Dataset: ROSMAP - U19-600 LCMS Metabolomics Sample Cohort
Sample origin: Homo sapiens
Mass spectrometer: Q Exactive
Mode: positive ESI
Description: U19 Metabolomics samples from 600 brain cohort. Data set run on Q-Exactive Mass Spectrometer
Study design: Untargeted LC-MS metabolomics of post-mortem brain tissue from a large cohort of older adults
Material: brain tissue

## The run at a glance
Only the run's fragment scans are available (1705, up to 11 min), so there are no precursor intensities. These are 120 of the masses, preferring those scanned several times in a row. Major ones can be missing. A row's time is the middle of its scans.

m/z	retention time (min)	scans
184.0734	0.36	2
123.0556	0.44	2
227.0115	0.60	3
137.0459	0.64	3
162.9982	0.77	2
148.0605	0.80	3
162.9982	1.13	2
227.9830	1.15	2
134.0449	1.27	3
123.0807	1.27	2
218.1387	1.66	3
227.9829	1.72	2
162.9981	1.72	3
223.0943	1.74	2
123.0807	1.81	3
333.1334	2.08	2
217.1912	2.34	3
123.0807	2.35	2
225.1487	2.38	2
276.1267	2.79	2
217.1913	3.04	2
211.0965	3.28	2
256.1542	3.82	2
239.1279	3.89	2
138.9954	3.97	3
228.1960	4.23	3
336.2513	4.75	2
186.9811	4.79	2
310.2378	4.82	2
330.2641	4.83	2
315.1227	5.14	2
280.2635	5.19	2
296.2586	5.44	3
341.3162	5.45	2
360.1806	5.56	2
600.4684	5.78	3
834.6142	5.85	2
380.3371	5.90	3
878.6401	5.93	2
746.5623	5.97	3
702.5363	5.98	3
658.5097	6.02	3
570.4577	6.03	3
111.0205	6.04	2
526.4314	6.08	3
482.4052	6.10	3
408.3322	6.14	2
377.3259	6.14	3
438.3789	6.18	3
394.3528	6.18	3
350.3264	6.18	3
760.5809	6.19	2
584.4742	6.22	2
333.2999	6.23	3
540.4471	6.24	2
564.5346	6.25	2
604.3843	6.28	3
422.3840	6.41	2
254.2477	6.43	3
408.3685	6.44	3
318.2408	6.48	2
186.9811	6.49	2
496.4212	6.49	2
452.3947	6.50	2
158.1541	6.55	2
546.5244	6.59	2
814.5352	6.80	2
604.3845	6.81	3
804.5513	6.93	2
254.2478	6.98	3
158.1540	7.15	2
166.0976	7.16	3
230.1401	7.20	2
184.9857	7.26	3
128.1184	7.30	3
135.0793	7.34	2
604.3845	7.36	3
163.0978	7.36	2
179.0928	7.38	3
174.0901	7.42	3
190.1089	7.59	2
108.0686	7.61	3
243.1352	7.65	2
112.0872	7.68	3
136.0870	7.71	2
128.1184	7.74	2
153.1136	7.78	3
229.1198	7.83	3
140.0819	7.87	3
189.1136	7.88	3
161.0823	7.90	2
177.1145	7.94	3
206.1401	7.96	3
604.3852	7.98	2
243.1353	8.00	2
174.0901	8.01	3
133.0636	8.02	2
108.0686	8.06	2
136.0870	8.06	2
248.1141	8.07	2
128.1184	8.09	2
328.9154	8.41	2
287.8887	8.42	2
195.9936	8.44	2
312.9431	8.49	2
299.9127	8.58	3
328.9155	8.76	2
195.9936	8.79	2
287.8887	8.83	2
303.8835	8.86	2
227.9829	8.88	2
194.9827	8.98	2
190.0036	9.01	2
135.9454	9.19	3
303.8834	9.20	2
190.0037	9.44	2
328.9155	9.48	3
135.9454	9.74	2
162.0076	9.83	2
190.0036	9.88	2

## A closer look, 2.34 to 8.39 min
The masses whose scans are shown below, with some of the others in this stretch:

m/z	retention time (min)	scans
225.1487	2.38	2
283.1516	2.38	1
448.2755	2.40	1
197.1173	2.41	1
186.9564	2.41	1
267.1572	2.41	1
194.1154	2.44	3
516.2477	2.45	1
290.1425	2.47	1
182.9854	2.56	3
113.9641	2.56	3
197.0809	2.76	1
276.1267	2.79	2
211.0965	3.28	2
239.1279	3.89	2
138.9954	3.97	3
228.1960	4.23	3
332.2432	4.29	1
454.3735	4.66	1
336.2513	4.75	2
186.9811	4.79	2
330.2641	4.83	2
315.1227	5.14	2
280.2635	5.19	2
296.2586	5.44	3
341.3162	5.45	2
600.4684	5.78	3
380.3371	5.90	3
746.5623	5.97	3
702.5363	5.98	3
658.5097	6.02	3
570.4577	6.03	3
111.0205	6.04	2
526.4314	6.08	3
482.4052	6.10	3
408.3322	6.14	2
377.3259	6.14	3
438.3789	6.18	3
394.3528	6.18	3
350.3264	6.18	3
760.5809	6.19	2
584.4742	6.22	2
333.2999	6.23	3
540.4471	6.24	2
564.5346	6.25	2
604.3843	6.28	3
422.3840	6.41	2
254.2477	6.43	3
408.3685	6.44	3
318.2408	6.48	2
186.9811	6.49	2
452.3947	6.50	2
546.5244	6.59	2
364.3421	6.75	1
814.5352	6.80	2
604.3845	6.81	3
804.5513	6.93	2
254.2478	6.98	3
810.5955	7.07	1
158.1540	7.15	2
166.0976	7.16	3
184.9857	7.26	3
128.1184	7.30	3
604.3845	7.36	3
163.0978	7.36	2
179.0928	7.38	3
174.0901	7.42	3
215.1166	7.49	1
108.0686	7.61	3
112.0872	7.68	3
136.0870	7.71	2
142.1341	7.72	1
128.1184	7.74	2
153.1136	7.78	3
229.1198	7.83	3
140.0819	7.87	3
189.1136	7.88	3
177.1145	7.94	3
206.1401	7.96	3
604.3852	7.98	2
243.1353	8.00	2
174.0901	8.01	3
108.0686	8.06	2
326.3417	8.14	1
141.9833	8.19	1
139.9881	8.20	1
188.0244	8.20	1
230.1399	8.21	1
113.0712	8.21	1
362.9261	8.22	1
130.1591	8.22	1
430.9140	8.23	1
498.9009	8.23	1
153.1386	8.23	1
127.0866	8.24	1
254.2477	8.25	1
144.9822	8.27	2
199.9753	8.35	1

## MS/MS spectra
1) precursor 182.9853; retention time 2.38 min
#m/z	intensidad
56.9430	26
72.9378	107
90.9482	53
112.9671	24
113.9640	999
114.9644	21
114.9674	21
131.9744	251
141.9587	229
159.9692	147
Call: Likely inorganic or metal-containing ion. Confidence 0.80.

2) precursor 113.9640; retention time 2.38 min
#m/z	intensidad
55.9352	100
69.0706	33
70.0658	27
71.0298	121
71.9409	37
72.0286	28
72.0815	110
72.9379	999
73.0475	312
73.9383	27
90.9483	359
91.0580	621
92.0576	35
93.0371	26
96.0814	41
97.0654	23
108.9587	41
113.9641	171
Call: Probably not a sample metabolite as such: iron adduct ion, FeC2H4NO+. Confidence 0.97.

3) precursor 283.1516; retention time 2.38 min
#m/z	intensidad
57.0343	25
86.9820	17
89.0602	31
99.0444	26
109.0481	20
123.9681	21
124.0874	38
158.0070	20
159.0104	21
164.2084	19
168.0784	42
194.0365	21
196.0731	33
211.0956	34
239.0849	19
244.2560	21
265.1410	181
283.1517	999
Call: Mass differences fit H2O to 265.1410. C13H24NaO5+; most likely C13H24O5 as [M+Na]+. No structure assigned. A better scan would help confirm this. Confidence 0.78.

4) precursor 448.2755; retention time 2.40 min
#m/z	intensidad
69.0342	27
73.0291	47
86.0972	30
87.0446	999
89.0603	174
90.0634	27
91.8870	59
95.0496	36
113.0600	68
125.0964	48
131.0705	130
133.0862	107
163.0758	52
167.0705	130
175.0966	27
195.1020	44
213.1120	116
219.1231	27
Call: Assigned product ions: 213.1120 C11H17O4+, 167.0705 C9H11O3+, 133.0862 C6H13O3+, 131.0705 C6H11O3+, 89.0603 C4H9O2+, 87.0446 C4H7O2+. Ion formula probably C18H42NO11+. Confidence 0.66.

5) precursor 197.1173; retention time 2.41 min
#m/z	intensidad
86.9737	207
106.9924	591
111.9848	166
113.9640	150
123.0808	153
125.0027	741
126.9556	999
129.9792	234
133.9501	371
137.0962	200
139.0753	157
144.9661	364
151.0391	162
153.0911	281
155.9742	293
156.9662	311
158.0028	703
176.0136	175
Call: Mass differences fit C2H4O2 to 137.0962. Ion formula probably C11H17O3+. Much of the strong signal is not assigned to this ion.

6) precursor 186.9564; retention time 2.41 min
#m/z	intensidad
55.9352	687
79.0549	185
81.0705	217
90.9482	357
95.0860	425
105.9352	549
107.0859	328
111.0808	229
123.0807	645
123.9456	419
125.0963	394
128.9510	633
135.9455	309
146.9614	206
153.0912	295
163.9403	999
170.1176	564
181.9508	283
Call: Likely inorganic or metal-containing ion. Confidence 0.80.

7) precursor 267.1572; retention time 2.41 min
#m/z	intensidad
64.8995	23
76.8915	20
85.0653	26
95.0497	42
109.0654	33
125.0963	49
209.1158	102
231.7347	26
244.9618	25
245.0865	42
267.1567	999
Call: C13H24NaO4+; most likely C13H24O4 as [M+Na]+. No structure assigned. A better scan would help confirm this. Confidence 0.71.

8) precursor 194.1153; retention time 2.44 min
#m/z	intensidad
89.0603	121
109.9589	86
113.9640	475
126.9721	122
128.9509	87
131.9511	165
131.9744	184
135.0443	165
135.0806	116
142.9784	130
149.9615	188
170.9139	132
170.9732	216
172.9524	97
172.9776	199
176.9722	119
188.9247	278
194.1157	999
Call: Likely inorganic or metal-containing ion. A better scan would help confirm this. Confidence 0.78.

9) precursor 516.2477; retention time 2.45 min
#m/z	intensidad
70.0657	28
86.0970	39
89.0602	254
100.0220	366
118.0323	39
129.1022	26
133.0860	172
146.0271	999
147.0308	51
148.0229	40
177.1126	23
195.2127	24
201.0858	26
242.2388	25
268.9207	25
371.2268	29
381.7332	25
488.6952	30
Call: Fragments with one fitting formula: 133.0860 C6H13O3+, 89.0602 C4H9O2+. Possible markers: 133.0860 (polyethylene glycol unit), 89.0602 (polyethylene glycol unit).

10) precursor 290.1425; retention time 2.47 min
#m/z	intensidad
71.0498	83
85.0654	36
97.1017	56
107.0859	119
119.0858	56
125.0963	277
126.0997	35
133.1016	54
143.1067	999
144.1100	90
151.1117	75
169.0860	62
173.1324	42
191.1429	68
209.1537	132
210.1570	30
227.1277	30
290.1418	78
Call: Ranked ion formulas (unconfirmed): C13H24NO4S+, score 0.68. The first would be C13H23NO4S as [M+H]+. If C13H24NO4S+: fragments: 143.1067 C8H15O2+, 125.0963 C8H13O+.

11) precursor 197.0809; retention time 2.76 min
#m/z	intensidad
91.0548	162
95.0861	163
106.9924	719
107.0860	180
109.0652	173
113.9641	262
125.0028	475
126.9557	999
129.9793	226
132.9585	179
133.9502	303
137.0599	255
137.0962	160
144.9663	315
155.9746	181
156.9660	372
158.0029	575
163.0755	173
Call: Mass differences fit C2H4O2 to 137.0599. Ion formula probably C10H13O4+. The call may need more than this one scan. Much of the strong signal is not assigned to this ion.

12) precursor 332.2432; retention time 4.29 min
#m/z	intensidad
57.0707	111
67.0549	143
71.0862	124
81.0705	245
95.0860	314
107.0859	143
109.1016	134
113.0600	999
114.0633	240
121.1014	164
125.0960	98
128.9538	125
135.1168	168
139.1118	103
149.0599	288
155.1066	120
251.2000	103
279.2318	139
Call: Assigned product ions: 113.0600 C6H9O2+, 95.0860 C7H11+. Ion formula probably C17H34NO5+. Confidence 0.79.

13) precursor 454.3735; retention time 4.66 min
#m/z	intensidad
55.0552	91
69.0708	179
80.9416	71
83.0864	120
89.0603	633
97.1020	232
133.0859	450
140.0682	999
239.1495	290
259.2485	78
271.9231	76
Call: Fragments with one fitting formula: 133.0859 C6H13O3+, 89.0603 C4H9O2+. Possible markers: 133.0859 (polyethylene glycol unit), 89.0603 (polyethylene glycol unit).

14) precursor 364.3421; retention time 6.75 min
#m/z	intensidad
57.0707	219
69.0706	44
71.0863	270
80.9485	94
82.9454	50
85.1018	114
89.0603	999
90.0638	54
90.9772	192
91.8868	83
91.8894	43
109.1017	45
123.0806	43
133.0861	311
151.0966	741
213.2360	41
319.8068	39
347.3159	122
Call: Mass differences fit NH3 to 347.3159. Peaks explained: 151.0966 C6H15O4+, 71.0863 C5H11+, 57.0707 C4H9+. [M+NH4]+ of C20H42O4; a weak lead is 2-[2-(2-tetradecoxyethoxy)ethoxy]ethanol, CCCCCCCCCCCCCCOCCOCCOCCO or something close to it. Confidence 0.68. Likely class: Organooxygen compounds.

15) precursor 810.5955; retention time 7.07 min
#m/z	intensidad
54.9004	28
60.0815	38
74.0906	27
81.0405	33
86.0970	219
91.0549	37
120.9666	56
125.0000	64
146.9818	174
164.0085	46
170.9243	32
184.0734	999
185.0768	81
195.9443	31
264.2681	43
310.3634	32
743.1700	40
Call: Ion formula probably C44H86NNaO8P+. This ion alone may not settle the call. Confidence 0.61.

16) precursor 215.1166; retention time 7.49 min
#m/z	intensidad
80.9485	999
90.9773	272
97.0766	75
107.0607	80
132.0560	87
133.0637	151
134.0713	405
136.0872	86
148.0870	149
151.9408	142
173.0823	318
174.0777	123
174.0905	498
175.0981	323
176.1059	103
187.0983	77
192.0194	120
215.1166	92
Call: Fragments with one fitting formula: 174.0777 C8H8N5+, 173.0823 C9H9N4+, 148.0870 C8H10N3+, 107.0607 C6H7N2+, 97.0766 C5H9N2+.

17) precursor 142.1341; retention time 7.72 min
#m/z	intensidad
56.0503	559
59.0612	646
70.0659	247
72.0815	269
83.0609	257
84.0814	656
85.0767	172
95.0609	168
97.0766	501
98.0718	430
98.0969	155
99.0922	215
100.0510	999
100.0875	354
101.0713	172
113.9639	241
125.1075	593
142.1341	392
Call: Mass differences fit NH3 to 125.1075, C3H6 to 100.0875, C2H7N to 97.0766, C3H9N to 83.0609. Fragment formulas: 125.1075 C7H13N2+, 98.0718 C4H8N3+, 97.0766 C5H9N2+, 84.0814 C5H10N+, 59.0612 C2H7N2+, 56.0503 C3H6N+. Composition C7H16N3+; not identified further. Confidence 0.96.

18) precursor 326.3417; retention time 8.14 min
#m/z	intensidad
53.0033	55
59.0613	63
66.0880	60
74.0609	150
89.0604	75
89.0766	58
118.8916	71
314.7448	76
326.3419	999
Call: Composition C21H44NO+; not identified further. A better scan would help confirm this.

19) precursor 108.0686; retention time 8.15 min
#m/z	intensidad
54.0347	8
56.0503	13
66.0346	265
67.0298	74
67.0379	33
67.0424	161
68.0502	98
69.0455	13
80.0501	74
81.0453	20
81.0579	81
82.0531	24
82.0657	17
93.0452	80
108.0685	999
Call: Mass differences fit HCN to 81.0579. Fragments with one fitting formula: 93.0452 C5H5N2+, 81.0453 C4H5N2+, 80.0501 C5H6N+.

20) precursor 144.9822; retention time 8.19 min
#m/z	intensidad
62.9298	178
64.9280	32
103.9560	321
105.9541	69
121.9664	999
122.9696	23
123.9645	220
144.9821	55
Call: Likely inorganic or metal-containing ion. Confidence 0.80.

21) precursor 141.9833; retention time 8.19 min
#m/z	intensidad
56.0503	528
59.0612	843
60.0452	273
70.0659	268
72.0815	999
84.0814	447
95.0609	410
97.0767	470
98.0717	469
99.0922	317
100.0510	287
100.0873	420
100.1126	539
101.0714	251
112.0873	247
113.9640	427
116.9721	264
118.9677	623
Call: Likely inorganic or metal-containing ion. A better scan would help confirm this. Confidence 0.78.

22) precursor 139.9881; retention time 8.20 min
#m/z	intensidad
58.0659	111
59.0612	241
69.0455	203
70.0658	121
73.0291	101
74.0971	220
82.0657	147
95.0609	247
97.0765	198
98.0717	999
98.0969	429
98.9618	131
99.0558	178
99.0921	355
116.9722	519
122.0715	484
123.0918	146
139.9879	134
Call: Likely inorganic or metal-containing ion. A better scan would help confirm this. Confidence 0.78.

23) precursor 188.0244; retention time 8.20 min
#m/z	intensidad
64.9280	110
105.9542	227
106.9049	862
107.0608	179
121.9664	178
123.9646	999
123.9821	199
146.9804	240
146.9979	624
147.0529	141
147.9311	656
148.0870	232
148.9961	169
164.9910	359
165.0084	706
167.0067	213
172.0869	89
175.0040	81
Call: Fragments with one fitting formula: 107.0608 C6H7N2+.

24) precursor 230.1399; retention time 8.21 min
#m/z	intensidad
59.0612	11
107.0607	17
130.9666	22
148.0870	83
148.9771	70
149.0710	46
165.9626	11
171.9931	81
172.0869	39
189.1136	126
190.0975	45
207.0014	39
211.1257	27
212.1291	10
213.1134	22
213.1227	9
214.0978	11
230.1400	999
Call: Mass differences fit NH3 to 213.1134. Fragments: 189.1136 C10H13N4+, 148.0870 C8H10N3+. Ion formula probably C12H16N5+. Confidence 0.56.

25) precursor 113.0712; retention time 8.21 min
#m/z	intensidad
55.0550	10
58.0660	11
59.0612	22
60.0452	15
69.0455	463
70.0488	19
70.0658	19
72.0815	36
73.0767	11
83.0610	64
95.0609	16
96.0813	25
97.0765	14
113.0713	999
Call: Mass differences fit CH2O to 83.0610. Fragment formulas: 83.0610 C4H7N2+, 69.0455 C3H5N2+. C5H9N2O+; most likely C5H8N2O as [M+H]+. No structure assigned. Confidence 0.84.
Candidates for C5H8N2O [M+H]+, with the chance of each: OCCn1ccnc1 (28%) | none of these (72%)

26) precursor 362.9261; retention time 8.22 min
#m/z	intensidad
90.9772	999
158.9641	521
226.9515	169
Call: Likely salt cluster ion. Confidence 0.94.

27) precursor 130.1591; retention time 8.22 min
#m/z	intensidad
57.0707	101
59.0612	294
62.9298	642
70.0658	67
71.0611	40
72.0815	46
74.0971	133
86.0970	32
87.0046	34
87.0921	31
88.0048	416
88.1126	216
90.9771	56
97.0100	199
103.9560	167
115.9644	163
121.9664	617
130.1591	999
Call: Mass differences fit C3H6 to 88.1126, C4H8 to 74.0971. Assigned ions: 88.1126 C5H14N+, 74.0971 C4H12N+. Composition C8H20N+; not identified further. Much of the strong signal is not assigned to this ion.

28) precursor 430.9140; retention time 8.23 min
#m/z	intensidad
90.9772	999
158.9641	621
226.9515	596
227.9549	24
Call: Likely salt cluster ion. Confidence 0.84.

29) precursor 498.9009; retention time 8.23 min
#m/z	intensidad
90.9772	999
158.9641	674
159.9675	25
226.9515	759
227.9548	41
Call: Likely salt cluster ion. Confidence 0.96.

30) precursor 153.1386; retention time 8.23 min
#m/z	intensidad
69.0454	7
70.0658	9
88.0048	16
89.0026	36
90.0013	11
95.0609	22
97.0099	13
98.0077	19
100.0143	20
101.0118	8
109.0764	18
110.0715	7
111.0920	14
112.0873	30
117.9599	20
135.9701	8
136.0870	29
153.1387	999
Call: Mass differences fit C3H6 to 111.0920. Composition C9H17N2+; not identified further. A better scan would help confirm this.

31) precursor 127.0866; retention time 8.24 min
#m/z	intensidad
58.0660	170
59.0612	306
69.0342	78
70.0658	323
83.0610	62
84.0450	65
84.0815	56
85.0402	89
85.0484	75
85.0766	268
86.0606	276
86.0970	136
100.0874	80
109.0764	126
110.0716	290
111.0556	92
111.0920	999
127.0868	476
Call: Mass differences fit H2O to 109.0764, C2H2O to 85.0766. Peaks explained: 86.0606 C4H8NO+, 70.0658 C4H8N+, 59.0612 C2H7N2+. C6H11N2O+; most likely C6H10N2O as [M+H]+. No structure assigned. Confidence 0.83.

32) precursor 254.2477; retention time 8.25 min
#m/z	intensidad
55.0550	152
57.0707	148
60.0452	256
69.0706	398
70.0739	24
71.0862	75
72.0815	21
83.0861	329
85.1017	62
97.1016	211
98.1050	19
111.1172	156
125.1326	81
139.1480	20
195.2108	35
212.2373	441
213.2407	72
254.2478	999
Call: Mass differences fit C2H2O to 212.2373. Fragments: 212.2373 C14H30N+, 83.0861 C6H11+, 69.0706 C5H9+, 60.0452 C2H6NO+. C16H32NO+; most likely C16H31NO as [M+H]+. No structure assigned. Confidence 0.82.

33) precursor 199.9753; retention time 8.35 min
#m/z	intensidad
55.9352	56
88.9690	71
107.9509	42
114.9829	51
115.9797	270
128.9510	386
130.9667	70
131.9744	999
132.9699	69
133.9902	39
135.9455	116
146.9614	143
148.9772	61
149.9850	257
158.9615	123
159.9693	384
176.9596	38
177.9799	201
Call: Likely inorganic or metal-containing ion. Confidence 0.80.

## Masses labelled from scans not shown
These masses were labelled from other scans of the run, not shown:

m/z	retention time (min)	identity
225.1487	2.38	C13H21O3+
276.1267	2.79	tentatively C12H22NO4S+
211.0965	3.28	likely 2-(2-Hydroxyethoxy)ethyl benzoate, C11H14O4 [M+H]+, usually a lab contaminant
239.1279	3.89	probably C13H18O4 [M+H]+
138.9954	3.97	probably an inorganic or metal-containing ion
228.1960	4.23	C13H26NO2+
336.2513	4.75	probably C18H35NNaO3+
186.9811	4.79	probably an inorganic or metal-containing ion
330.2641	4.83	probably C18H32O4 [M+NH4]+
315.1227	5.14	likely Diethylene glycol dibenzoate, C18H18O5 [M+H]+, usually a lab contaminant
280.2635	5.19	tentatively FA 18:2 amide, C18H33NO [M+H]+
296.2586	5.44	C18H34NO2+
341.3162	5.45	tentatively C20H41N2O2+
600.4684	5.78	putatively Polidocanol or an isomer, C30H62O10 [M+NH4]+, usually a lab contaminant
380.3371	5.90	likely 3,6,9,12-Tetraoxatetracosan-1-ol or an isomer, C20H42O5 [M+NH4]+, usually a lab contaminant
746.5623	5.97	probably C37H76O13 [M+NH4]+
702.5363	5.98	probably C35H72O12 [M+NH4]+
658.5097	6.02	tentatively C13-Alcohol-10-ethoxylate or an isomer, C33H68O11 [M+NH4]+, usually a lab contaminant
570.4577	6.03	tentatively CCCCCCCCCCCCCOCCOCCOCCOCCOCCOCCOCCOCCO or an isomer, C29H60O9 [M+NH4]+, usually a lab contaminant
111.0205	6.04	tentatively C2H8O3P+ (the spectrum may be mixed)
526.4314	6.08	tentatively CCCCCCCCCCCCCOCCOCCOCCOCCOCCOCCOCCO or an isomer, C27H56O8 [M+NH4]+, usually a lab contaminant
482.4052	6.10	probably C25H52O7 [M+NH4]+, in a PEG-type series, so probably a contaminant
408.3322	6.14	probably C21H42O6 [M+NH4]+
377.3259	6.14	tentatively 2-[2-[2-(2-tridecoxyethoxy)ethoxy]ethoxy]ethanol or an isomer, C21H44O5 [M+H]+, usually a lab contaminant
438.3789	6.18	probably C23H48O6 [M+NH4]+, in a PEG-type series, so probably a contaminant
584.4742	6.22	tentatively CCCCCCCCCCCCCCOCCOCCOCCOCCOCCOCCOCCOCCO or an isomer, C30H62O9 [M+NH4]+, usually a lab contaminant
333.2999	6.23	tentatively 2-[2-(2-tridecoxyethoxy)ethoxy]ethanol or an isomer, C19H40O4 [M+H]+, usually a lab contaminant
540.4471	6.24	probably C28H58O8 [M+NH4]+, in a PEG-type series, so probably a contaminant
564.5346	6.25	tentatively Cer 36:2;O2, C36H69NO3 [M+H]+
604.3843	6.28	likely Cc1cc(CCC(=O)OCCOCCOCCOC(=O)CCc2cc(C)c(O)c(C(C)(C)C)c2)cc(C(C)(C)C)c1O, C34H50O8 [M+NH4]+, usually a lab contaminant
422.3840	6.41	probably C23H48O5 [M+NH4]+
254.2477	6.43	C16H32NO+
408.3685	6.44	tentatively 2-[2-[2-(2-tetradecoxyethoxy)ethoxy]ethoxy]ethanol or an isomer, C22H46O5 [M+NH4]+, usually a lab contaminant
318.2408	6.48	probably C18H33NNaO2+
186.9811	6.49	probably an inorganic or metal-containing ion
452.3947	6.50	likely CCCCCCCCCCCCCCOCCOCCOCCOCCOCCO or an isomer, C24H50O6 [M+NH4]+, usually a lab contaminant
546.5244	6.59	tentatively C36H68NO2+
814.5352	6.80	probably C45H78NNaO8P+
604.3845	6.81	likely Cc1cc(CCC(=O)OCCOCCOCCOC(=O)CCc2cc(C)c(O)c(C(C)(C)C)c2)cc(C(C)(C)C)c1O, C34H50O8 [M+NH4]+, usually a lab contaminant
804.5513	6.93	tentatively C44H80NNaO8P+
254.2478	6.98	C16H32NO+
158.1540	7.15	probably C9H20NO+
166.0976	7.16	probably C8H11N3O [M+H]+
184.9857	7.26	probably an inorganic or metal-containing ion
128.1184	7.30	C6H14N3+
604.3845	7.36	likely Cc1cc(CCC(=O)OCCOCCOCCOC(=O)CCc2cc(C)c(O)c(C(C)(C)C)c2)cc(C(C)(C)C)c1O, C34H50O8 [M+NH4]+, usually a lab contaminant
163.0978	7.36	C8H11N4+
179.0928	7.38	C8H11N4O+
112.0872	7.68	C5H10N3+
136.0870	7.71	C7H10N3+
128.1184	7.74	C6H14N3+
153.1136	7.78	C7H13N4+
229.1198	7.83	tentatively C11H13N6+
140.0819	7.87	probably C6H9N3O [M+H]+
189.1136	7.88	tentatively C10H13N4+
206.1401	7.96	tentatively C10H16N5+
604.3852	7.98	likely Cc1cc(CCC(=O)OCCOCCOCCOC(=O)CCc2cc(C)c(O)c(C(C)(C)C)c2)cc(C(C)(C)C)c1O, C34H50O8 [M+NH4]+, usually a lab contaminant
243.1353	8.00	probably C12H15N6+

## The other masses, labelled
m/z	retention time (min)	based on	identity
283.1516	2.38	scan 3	probably C13H24O5 [M+Na]+
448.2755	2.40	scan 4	tentatively C18H42NO11+
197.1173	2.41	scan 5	tentatively C11H17O3+ (the spectrum may be mixed)
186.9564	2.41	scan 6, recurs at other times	probably an inorganic or metal-containing ion (perhaps background, or a peak's tail)
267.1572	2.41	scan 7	probably C13H24O4 [M+Na]+
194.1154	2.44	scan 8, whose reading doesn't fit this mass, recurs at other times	not assigned (perhaps background, or a peak's tail)
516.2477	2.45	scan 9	not assigned
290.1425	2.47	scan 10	not assigned
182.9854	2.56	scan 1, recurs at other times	probably an inorganic or metal-containing ion (perhaps background, or a peak's tail)
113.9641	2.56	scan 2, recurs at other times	probably an iron adduct ion (perhaps background, or a peak's tail)
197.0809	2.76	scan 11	tentatively C10H13O4+ (the spectrum may be mixed)
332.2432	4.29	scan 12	tentatively C17H34NO5+
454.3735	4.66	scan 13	not assigned
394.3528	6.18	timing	probably [M+NH4]+ of the molecule that gives 377.3259 (C21H44O5), usually a lab contaminant
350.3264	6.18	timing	probably [M+NH4]+ of the molecule that gives 333.2999 (tentatively 2-[2-(2-tridecoxyethoxy)ethoxy]ethanol or an isomer), usually a lab contaminant
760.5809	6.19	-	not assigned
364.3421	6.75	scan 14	tentatively 2-[2-(2-tetradecoxyethoxy)ethoxy]ethanol or an isomer, C20H42O4 [M+NH4]+, usually a lab contaminant
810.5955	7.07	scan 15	tentatively C44H86NNaO8P+
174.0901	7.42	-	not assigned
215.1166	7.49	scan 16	not assigned
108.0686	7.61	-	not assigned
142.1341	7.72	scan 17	C7H16N3+
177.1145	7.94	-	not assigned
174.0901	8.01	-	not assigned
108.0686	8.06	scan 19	not assigned
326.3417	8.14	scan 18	probably C21H44NO+
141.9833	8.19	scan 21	probably an inorganic or metal-containing ion
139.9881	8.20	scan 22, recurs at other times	probably an inorganic or metal-containing ion (perhaps background, or a peak's tail)
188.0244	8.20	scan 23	not assigned
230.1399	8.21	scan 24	tentatively C12H16N5+
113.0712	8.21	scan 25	probably C5H8N2O [M+H]+
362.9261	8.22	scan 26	probably a salt cluster ion
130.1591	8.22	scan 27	probably C8H20N+ (the spectrum may be mixed)
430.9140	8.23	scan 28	probably a salt cluster ion
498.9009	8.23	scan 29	probably a salt cluster ion
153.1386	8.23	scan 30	probably C9H17N2+
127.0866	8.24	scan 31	probably C6H10N2O [M+H]+
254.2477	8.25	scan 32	probably C16H31NO [M+H]+
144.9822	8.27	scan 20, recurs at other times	probably an inorganic or metal-containing ion (perhaps background, or a peak's tail)
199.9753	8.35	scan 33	probably an inorganic or metal-containing ion

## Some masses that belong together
- At 6.14 min, 2 masses probably come from one molecule, tentatively 2-[2-[2-(2-tridecoxyethoxy)ethoxy]ethoxy]ethanol or an isomer (C21H44O5), usually a lab contaminant: 377.3259 [M+H]+ and 394.3528 [M+NH4]+.
- At 6.23 min, 2 masses probably come from one molecule, tentatively 2-[2-(2-tridecoxyethoxy)ethoxy]ethanol or an isomer (C19H40O4), usually a lab contaminant: 333.2999 [M+H]+ and 350.3264 [M+NH4]+.